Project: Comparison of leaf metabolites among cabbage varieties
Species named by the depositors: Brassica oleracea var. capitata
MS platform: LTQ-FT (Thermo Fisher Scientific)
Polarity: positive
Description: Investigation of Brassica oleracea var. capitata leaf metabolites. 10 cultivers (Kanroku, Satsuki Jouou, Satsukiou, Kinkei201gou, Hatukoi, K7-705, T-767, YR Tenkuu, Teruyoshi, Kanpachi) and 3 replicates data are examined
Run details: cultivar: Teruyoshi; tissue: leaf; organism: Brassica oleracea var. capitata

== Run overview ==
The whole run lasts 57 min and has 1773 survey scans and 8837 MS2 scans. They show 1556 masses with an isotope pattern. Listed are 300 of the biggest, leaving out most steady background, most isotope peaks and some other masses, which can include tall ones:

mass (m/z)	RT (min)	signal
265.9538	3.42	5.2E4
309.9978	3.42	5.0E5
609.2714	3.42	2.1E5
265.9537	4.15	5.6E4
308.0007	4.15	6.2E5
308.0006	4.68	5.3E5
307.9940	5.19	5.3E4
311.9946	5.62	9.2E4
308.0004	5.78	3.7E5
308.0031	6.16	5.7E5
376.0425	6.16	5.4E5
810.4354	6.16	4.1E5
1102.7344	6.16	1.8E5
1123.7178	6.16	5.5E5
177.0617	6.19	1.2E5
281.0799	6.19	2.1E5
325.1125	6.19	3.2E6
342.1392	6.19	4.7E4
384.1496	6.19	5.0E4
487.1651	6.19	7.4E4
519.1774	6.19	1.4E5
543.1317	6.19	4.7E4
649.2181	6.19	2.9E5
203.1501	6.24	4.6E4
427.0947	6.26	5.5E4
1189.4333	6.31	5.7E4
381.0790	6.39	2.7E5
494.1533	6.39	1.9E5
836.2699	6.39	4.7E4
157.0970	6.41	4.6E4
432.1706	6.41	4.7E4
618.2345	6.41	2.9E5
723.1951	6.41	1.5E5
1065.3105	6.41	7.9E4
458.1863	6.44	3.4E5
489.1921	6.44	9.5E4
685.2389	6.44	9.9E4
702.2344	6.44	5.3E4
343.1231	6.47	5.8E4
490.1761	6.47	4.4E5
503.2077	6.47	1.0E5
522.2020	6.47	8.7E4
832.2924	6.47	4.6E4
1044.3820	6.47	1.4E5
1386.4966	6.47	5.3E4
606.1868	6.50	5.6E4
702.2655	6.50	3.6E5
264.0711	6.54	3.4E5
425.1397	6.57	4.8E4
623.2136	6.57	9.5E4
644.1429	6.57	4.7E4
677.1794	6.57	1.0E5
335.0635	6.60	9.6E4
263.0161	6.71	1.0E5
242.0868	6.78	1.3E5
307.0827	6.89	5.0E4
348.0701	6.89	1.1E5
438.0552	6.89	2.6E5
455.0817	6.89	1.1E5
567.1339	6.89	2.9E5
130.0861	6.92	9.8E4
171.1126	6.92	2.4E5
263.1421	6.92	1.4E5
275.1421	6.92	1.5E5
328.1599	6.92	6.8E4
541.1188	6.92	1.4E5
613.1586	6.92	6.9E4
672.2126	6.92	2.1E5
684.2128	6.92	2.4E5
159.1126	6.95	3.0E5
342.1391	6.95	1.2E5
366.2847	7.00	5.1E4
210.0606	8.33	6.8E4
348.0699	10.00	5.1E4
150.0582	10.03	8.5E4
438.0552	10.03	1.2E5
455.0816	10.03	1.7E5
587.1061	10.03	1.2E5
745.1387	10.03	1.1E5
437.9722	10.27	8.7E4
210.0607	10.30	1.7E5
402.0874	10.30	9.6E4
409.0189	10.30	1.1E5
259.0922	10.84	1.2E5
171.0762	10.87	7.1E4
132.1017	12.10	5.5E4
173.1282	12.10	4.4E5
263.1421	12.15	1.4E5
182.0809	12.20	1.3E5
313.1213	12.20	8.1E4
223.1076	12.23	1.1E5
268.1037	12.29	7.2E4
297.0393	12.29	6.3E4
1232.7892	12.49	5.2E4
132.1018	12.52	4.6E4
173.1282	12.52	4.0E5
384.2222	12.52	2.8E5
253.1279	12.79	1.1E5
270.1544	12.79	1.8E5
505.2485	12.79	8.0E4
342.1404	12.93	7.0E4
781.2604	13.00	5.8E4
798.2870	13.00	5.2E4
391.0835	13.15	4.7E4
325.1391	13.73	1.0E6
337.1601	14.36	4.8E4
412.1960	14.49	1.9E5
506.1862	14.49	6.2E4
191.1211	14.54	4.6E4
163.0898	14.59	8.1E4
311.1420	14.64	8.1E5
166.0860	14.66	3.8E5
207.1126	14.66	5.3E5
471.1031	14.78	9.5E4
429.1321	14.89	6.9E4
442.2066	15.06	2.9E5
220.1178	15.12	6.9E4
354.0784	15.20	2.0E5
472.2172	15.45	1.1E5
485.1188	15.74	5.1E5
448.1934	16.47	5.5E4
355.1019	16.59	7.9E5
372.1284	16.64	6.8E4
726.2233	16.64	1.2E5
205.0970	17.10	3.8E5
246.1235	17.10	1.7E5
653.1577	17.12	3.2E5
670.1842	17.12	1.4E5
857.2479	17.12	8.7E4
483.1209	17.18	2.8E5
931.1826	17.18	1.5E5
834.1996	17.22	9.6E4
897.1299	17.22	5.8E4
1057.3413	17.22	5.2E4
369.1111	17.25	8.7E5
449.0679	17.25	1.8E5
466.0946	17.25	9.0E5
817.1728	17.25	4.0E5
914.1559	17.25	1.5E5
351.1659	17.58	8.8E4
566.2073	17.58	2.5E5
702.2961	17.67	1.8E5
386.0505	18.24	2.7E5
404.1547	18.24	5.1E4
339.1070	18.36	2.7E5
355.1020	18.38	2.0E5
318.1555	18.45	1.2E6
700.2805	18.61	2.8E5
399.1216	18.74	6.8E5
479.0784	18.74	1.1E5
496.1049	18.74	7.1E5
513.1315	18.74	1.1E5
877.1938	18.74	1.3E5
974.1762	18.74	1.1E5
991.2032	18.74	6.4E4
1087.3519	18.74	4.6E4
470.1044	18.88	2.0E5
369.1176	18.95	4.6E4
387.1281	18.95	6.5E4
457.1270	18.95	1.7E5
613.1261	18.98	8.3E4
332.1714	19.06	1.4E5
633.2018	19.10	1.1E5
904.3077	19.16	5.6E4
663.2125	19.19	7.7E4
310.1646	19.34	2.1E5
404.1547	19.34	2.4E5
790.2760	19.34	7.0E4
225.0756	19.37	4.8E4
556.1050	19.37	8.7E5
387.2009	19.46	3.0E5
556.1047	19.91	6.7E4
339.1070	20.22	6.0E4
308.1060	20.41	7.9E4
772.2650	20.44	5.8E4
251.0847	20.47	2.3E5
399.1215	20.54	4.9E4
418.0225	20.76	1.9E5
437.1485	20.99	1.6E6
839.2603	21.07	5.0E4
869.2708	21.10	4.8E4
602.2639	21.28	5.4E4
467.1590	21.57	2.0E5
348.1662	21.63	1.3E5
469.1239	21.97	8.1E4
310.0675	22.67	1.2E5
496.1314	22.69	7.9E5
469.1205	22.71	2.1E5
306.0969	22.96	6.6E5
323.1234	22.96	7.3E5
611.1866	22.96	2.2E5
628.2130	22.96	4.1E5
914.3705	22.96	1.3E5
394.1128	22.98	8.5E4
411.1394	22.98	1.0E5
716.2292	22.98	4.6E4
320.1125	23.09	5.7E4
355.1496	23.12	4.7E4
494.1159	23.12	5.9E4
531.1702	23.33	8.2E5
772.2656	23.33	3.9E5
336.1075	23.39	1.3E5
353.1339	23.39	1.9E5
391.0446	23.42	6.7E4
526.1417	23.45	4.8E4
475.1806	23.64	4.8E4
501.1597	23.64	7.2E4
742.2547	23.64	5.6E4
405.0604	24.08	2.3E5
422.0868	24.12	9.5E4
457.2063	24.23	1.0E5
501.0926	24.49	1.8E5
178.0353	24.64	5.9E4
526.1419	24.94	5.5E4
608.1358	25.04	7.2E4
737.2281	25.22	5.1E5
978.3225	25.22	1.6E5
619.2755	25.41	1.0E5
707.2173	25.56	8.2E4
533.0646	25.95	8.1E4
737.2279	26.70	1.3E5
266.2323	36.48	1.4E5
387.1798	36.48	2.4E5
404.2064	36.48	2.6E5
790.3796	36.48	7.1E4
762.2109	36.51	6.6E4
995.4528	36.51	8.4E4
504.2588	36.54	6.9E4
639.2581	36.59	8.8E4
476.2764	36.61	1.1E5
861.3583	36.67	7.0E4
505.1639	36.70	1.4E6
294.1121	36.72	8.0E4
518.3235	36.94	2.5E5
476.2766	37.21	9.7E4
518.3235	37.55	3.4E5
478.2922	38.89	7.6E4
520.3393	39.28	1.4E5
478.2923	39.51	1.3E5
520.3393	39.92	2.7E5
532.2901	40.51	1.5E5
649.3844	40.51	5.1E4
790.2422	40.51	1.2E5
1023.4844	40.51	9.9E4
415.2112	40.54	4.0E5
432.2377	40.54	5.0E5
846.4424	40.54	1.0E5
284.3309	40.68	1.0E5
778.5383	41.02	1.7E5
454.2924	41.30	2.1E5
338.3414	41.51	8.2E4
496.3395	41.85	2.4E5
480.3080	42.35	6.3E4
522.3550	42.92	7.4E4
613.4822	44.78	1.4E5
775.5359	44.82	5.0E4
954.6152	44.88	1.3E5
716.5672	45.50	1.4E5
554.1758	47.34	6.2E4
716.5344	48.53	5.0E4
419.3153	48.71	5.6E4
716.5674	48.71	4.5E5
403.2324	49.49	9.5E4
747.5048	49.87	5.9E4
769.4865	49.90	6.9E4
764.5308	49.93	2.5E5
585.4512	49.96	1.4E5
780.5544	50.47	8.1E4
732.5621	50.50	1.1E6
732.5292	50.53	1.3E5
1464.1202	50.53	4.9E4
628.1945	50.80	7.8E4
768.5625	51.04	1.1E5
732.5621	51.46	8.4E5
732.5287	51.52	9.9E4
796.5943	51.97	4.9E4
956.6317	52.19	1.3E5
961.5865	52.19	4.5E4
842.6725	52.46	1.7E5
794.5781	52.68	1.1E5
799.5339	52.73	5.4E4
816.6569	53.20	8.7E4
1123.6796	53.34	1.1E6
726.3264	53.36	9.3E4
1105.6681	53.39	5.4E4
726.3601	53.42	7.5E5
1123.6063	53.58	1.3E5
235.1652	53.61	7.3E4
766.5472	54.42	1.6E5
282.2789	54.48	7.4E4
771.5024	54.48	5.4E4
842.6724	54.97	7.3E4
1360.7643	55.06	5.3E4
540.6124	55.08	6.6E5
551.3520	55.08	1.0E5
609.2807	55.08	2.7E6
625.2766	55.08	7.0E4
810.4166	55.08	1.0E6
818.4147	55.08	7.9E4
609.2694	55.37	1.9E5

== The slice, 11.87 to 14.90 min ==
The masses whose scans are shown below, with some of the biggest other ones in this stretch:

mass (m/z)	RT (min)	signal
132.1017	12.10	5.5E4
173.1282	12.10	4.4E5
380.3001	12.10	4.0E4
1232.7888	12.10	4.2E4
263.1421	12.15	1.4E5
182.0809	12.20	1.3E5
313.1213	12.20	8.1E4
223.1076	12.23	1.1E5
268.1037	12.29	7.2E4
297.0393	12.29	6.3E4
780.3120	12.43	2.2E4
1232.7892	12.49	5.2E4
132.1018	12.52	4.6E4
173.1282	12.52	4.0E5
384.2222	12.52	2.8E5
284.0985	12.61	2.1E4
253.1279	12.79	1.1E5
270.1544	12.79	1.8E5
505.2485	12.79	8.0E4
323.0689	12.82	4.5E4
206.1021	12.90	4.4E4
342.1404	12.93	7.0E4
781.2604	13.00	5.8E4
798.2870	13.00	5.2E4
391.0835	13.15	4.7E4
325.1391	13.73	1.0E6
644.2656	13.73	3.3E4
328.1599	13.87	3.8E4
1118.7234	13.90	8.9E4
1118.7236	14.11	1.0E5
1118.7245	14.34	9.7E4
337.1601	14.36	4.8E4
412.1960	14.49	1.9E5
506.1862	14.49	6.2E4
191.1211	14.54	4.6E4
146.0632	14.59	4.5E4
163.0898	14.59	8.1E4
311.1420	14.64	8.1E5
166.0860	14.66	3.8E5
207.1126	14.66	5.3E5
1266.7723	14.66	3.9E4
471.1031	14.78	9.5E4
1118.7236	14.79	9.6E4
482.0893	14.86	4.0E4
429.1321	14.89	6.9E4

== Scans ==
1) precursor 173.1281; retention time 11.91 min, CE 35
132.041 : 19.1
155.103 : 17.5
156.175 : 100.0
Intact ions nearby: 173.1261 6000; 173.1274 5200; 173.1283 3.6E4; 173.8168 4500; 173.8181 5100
Tentative composition C8H17N2O2+. A better scan would help confirm this. Much of the strong signal is not assigned to this ion.

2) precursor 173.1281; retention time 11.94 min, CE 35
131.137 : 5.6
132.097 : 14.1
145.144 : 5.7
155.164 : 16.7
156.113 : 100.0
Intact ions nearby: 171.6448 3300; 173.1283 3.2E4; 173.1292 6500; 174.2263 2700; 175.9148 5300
The ion is C8H17N2O2+. A better scan would help confirm this. Much of the strong signal is not assigned to this ion.

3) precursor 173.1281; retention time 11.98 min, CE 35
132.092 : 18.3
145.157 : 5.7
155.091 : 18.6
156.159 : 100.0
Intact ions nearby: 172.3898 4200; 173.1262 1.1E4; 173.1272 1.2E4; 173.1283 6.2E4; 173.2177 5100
The ion is C8H17N2O2+. A better scan would help confirm this. Much of the strong signal is not assigned to this ion.

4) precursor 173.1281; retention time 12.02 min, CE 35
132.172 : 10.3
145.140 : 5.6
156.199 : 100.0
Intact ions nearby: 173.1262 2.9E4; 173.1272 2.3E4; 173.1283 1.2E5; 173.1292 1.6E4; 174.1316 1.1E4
The ion is C8H17N2O2+. A better scan would help confirm this. Much of the strong signal is not assigned to this ion.

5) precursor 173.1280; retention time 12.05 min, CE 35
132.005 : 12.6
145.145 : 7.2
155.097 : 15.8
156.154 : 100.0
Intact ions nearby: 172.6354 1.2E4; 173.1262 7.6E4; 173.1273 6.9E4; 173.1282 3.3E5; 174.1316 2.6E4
Tentative composition C8H17N2O2+. Another ion of the same compound would help confirm this. Much of the strong signal is not assigned to this ion.

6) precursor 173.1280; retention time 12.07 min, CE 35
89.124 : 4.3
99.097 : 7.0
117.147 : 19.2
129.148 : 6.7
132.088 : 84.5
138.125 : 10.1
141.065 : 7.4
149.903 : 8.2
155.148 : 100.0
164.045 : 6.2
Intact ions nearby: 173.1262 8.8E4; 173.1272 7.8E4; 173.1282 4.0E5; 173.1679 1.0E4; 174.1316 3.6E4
Tentative composition C8H17N2O2+. Another ion of the same compound would help confirm this. Much of the strong signal is not assigned to this ion.

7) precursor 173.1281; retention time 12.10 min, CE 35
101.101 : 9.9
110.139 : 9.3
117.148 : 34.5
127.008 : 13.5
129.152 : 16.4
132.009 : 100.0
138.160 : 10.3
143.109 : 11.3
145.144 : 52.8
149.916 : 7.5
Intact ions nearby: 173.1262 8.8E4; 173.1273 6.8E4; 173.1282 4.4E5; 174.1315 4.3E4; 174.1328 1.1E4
Tentative composition C8H17N2O2+. Another ion of the same compound would help confirm this. Much of the strong signal is not assigned to this ion.

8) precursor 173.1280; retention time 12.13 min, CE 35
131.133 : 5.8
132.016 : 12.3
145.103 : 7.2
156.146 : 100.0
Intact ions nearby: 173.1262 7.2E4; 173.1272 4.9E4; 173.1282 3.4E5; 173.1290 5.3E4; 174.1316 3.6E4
Tentative composition C8H17N2O2+. Another ion of the same compound would help confirm this. Much of the strong signal is not assigned to this ion.

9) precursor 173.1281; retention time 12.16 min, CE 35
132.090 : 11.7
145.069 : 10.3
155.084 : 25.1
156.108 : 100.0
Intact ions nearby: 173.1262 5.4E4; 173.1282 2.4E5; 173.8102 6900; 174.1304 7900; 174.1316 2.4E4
Tentative composition C8H17N2O2+. Another ion of the same compound would help confirm this. Much of the strong signal is not assigned to this ion.

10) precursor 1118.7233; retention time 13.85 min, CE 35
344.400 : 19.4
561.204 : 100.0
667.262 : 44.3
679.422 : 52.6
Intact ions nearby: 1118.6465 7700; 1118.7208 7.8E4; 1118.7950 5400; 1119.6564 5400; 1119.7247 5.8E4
Tentative composition C60H96N9O11+. Another ion of the same compound would help confirm this. Much of the strong signal is not assigned to this ion.

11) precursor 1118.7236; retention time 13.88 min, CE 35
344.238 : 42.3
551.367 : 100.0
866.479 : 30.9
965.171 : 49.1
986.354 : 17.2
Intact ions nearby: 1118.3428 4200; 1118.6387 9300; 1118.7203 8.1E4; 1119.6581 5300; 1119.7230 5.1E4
Tentative composition C60H96N9O11+. Another ion of the same compound would help confirm this. Much of the strong signal is not assigned to this ion.

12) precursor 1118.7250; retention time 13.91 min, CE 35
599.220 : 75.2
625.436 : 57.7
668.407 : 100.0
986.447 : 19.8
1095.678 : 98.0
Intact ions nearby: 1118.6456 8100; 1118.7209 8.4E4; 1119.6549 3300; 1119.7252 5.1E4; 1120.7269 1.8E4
Tentative composition C60H96N9O11+. Another ion of the same compound would help confirm this. Much of the strong signal is not assigned to this ion.

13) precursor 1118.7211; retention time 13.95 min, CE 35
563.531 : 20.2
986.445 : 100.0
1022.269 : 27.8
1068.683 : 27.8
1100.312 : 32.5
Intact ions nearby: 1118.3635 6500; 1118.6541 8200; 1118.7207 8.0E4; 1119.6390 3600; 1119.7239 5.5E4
Tentative composition C60H96N9O11+. Another ion of the same compound would help confirm this. Much of the strong signal is not assigned to this ion.

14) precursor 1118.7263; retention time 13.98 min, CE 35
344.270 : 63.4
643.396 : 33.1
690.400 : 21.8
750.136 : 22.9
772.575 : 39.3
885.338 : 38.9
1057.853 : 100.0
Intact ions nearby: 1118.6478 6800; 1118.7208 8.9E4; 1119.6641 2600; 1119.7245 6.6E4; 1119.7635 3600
Tentative composition C60H96N9O11+. Another ion of the same compound would help confirm this. Much of the strong signal is not assigned to this ion.

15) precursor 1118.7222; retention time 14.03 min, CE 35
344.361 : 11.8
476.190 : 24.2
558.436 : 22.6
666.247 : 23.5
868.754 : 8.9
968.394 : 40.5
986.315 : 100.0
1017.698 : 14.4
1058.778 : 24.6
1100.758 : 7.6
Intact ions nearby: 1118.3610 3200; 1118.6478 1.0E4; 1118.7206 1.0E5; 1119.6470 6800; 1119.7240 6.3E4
Tentative composition C60H96N9O11+. Another ion of the same compound would help confirm this. Much of the strong signal is not assigned to this ion.

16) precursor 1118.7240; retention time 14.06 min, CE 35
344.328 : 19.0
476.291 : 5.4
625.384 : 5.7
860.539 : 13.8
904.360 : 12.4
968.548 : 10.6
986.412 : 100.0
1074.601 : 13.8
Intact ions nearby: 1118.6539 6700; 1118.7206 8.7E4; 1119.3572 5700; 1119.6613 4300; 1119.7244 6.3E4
Tentative composition C60H96N9O11+. Another ion of the same compound would help confirm this. Much of the strong signal is not assigned to this ion.

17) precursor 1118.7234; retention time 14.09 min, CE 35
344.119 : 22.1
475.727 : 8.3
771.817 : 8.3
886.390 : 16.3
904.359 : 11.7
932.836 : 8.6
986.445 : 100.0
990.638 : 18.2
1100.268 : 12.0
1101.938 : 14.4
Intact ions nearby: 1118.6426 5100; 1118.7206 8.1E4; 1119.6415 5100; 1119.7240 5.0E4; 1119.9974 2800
Tentative composition C60H96N9O11+. Another ion of the same compound would help confirm this. Much of the strong signal is not assigned to this ion.

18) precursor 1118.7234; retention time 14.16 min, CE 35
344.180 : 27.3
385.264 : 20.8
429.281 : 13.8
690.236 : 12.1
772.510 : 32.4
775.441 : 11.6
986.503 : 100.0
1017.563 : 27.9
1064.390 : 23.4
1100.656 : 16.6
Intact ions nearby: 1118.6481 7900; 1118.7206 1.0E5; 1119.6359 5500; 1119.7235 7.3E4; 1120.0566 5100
Tentative composition C60H96N9O11+. Another ion of the same compound would help confirm this. Much of the strong signal is not assigned to this ion.

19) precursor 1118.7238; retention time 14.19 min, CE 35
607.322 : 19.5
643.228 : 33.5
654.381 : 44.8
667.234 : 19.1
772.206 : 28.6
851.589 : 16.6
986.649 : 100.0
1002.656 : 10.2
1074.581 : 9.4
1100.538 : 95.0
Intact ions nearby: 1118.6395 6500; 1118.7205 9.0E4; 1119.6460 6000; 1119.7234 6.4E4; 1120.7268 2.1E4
[M+NH4]+ of C60H92N8O11; a weak lead is Aureobasidin A, CCC(C)C1NC(=O)C2CCCN2C(=O)C(Cc2ccccc2)N(C)C(=O)C(Cc2ccccc2)NC(=O)C(C(C)C)N(C)C(=O)C(C(C)CC)OC(=O)C(C(C)(C)O)N(C)C(=O)C(CC(C)C)NC(=O)C(C(C)C)N(C)C1=O or something close to it. Another ion of the same compound would help confirm this. Confidence 0.51.
Peaks:
667.234 C31H35N6O11+

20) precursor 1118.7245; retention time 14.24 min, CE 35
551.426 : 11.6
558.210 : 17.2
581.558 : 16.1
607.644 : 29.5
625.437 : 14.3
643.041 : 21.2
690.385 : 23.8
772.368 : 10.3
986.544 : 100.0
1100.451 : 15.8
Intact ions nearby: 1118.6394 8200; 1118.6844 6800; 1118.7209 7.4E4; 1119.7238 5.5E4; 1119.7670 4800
Tentative composition C60H96N9O11+. A better scan would help confirm this. Much of the strong signal is not assigned to this ion.

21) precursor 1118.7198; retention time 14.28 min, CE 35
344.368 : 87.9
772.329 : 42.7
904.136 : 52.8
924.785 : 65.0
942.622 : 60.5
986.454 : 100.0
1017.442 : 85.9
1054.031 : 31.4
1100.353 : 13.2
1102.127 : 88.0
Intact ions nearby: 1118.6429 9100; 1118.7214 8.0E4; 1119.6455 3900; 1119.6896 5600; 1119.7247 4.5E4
Tentative composition C60H96N9O11+. A better scan would help confirm this. Much of the strong signal is not assigned to this ion.

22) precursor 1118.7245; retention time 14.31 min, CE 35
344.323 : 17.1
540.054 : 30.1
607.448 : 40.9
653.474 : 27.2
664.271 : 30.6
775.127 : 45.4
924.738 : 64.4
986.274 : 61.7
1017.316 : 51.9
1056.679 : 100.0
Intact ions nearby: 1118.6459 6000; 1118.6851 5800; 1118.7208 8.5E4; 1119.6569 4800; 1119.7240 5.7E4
Tentative composition C60H96N9O11+. A better scan would help confirm this. Much of the strong signal is not assigned to this ion.

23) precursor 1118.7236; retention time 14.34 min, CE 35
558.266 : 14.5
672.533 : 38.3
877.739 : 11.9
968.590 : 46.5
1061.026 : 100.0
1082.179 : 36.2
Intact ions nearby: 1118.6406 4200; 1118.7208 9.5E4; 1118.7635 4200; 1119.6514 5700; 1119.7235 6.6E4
Tentative composition C60H96N9O11+. A better scan would help confirm this. Much of the strong signal is not assigned to this ion.

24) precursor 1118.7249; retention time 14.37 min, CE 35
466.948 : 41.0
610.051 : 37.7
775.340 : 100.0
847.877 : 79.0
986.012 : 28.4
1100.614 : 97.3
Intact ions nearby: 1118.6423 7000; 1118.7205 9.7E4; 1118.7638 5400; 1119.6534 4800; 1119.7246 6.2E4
Tentative composition C60H96N9O11+. A better scan would help confirm this. Much of the strong signal is not assigned to this ion.

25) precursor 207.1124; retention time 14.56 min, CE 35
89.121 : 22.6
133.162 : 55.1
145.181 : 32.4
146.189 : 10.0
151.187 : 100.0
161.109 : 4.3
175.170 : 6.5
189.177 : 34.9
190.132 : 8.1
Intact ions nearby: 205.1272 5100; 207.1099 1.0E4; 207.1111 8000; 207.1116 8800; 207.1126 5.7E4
Tentative composition C11H15N2O2+. Another ion of the same compound would help confirm this. Much of the strong signal is not assigned to this ion.

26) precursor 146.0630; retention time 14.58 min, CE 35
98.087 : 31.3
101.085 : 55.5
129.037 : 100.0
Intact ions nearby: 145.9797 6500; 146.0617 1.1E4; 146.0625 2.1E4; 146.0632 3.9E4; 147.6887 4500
Tentative composition C6H12NOS+. Confidence 0.51.
Peaks:
129.037 C6H9OS+

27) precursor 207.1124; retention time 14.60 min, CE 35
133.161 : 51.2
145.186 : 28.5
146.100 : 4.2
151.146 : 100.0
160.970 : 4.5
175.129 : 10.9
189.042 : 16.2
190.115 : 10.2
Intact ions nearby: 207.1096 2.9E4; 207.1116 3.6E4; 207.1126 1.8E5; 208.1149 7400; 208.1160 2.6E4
Tentative composition C11H15N2O2+. Another ion of the same compound would help confirm this. Much of the strong signal is not assigned to this ion.

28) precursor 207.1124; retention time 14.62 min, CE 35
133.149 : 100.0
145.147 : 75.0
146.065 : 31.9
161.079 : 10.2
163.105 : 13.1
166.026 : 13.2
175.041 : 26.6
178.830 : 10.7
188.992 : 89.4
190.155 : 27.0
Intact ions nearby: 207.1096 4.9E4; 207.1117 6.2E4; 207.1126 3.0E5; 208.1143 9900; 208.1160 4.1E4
Tentative composition C11H15N2O2+. Another ion of the same compound would help confirm this. Much of the strong signal is not assigned to this ion.

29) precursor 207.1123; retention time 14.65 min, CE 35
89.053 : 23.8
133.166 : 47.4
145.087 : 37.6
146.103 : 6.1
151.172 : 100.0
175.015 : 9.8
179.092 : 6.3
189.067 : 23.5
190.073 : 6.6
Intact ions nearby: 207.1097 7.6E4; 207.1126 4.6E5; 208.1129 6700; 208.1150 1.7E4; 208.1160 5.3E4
Tentative composition C11H15N2O2+. Another ion of the same compound would help confirm this. Much of the strong signal is not assigned to this ion.

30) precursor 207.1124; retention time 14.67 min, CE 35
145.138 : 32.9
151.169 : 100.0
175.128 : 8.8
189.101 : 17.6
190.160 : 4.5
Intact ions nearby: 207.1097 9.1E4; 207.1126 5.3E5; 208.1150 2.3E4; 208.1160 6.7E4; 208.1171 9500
Tentative composition C11H15N2O2+. Another ion of the same compound would help confirm this. Much of the strong signal is not assigned to this ion.

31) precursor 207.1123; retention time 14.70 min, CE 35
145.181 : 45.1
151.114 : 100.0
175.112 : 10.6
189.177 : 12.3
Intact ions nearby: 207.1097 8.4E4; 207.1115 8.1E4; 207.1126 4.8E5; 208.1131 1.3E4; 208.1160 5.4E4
Tentative composition C11H15N2O2+. Another ion of the same compound would help confirm this. Much of the strong signal is not assigned to this ion.

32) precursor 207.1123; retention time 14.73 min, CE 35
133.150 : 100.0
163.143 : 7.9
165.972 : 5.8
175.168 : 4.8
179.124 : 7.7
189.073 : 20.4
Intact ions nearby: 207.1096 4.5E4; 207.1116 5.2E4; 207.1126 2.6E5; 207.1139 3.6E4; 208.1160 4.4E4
Tentative composition C11H15N2O2+. Another ion of the same compound would help confirm this. Much of the strong signal is not assigned to this ion.

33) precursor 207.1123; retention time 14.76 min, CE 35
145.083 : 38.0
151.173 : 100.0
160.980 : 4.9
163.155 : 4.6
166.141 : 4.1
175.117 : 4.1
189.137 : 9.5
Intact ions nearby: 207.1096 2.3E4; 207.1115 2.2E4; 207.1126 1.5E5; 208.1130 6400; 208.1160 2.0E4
Tentative composition C11H15N2O2+. Another ion of the same compound would help confirm this. Much of the strong signal is not assigned to this ion.

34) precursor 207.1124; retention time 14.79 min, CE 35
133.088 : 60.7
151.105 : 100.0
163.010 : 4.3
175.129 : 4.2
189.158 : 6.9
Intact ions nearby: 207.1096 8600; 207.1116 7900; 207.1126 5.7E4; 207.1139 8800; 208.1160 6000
Tentative composition C11H15N2O2+. Another ion of the same compound would help confirm this. Much of the strong signal is not assigned to this ion.

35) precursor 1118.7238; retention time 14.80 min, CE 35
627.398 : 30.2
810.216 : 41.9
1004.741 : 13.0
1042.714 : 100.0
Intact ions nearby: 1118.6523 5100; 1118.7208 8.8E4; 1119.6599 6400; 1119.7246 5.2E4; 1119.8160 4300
Tentative composition C60H96N9O11+. Another ion of the same compound would help confirm this.

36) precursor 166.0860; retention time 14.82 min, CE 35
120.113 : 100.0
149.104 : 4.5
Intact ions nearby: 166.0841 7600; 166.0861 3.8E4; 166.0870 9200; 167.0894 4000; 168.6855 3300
Tentative composition C9H12NO2+. A better scan would help confirm this. Much of the strong signal is not assigned to this ion.

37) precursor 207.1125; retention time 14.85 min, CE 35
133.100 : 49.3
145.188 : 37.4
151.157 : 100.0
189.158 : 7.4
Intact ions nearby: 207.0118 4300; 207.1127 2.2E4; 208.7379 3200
Tentative composition C11H15N2O2+. Another ion of the same compound would help confirm this. Much of the strong signal is not assigned to this ion.

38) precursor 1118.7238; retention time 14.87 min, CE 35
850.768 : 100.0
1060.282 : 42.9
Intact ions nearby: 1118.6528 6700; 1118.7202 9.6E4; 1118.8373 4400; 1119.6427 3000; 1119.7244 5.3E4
Tentative composition C60H96N9O11+. Another ion of the same compound would help confirm this. Confidence 0.75.
Peaks:
850.768 C57H96N5+

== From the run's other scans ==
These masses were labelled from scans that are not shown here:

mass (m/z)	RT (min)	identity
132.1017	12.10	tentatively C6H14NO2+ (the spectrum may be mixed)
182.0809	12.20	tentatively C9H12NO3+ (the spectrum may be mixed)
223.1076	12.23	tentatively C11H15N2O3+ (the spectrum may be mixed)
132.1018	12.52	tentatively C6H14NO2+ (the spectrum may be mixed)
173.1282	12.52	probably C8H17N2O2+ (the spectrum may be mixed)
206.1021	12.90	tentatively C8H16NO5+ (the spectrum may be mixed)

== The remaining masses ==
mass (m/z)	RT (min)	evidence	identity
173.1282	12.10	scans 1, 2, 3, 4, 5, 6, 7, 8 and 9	tentatively C8H17N2O2+ (the spectrum may be mixed)
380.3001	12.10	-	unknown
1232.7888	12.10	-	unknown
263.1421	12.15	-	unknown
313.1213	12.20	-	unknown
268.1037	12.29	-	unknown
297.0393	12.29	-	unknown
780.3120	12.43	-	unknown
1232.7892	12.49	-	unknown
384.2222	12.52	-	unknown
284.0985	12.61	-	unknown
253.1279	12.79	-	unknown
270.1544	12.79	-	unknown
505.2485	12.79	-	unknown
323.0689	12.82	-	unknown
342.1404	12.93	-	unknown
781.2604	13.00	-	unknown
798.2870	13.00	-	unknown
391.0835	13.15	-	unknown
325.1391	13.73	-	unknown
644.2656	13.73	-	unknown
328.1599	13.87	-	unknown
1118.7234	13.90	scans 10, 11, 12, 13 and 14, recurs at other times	tentatively C60H96N9O11+ (the spectrum may be mixed) (perhaps background, or a peak's tail)
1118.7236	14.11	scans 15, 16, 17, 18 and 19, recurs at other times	tentatively Aureobasidin A or an isomer, C60H92N8O11 [M+NH4]+ (perhaps background, or a peak's tail)
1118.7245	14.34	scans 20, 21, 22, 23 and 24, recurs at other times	tentatively C60H96N9O11+ (the spectrum may be mixed) (perhaps background, or a peak's tail)
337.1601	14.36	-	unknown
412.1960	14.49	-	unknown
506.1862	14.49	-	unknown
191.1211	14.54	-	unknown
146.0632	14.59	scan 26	tentatively C6H12NOS+
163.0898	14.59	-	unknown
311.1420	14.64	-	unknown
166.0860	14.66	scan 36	tentatively C9H12NO2+ (the spectrum may be mixed)
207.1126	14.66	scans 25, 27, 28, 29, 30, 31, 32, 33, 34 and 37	tentatively C11H15N2O2+ (the spectrum may be mixed)
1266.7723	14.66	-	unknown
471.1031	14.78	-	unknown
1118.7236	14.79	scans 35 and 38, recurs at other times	tentatively C60H96N9O11+ (perhaps background, or a peak's tail)
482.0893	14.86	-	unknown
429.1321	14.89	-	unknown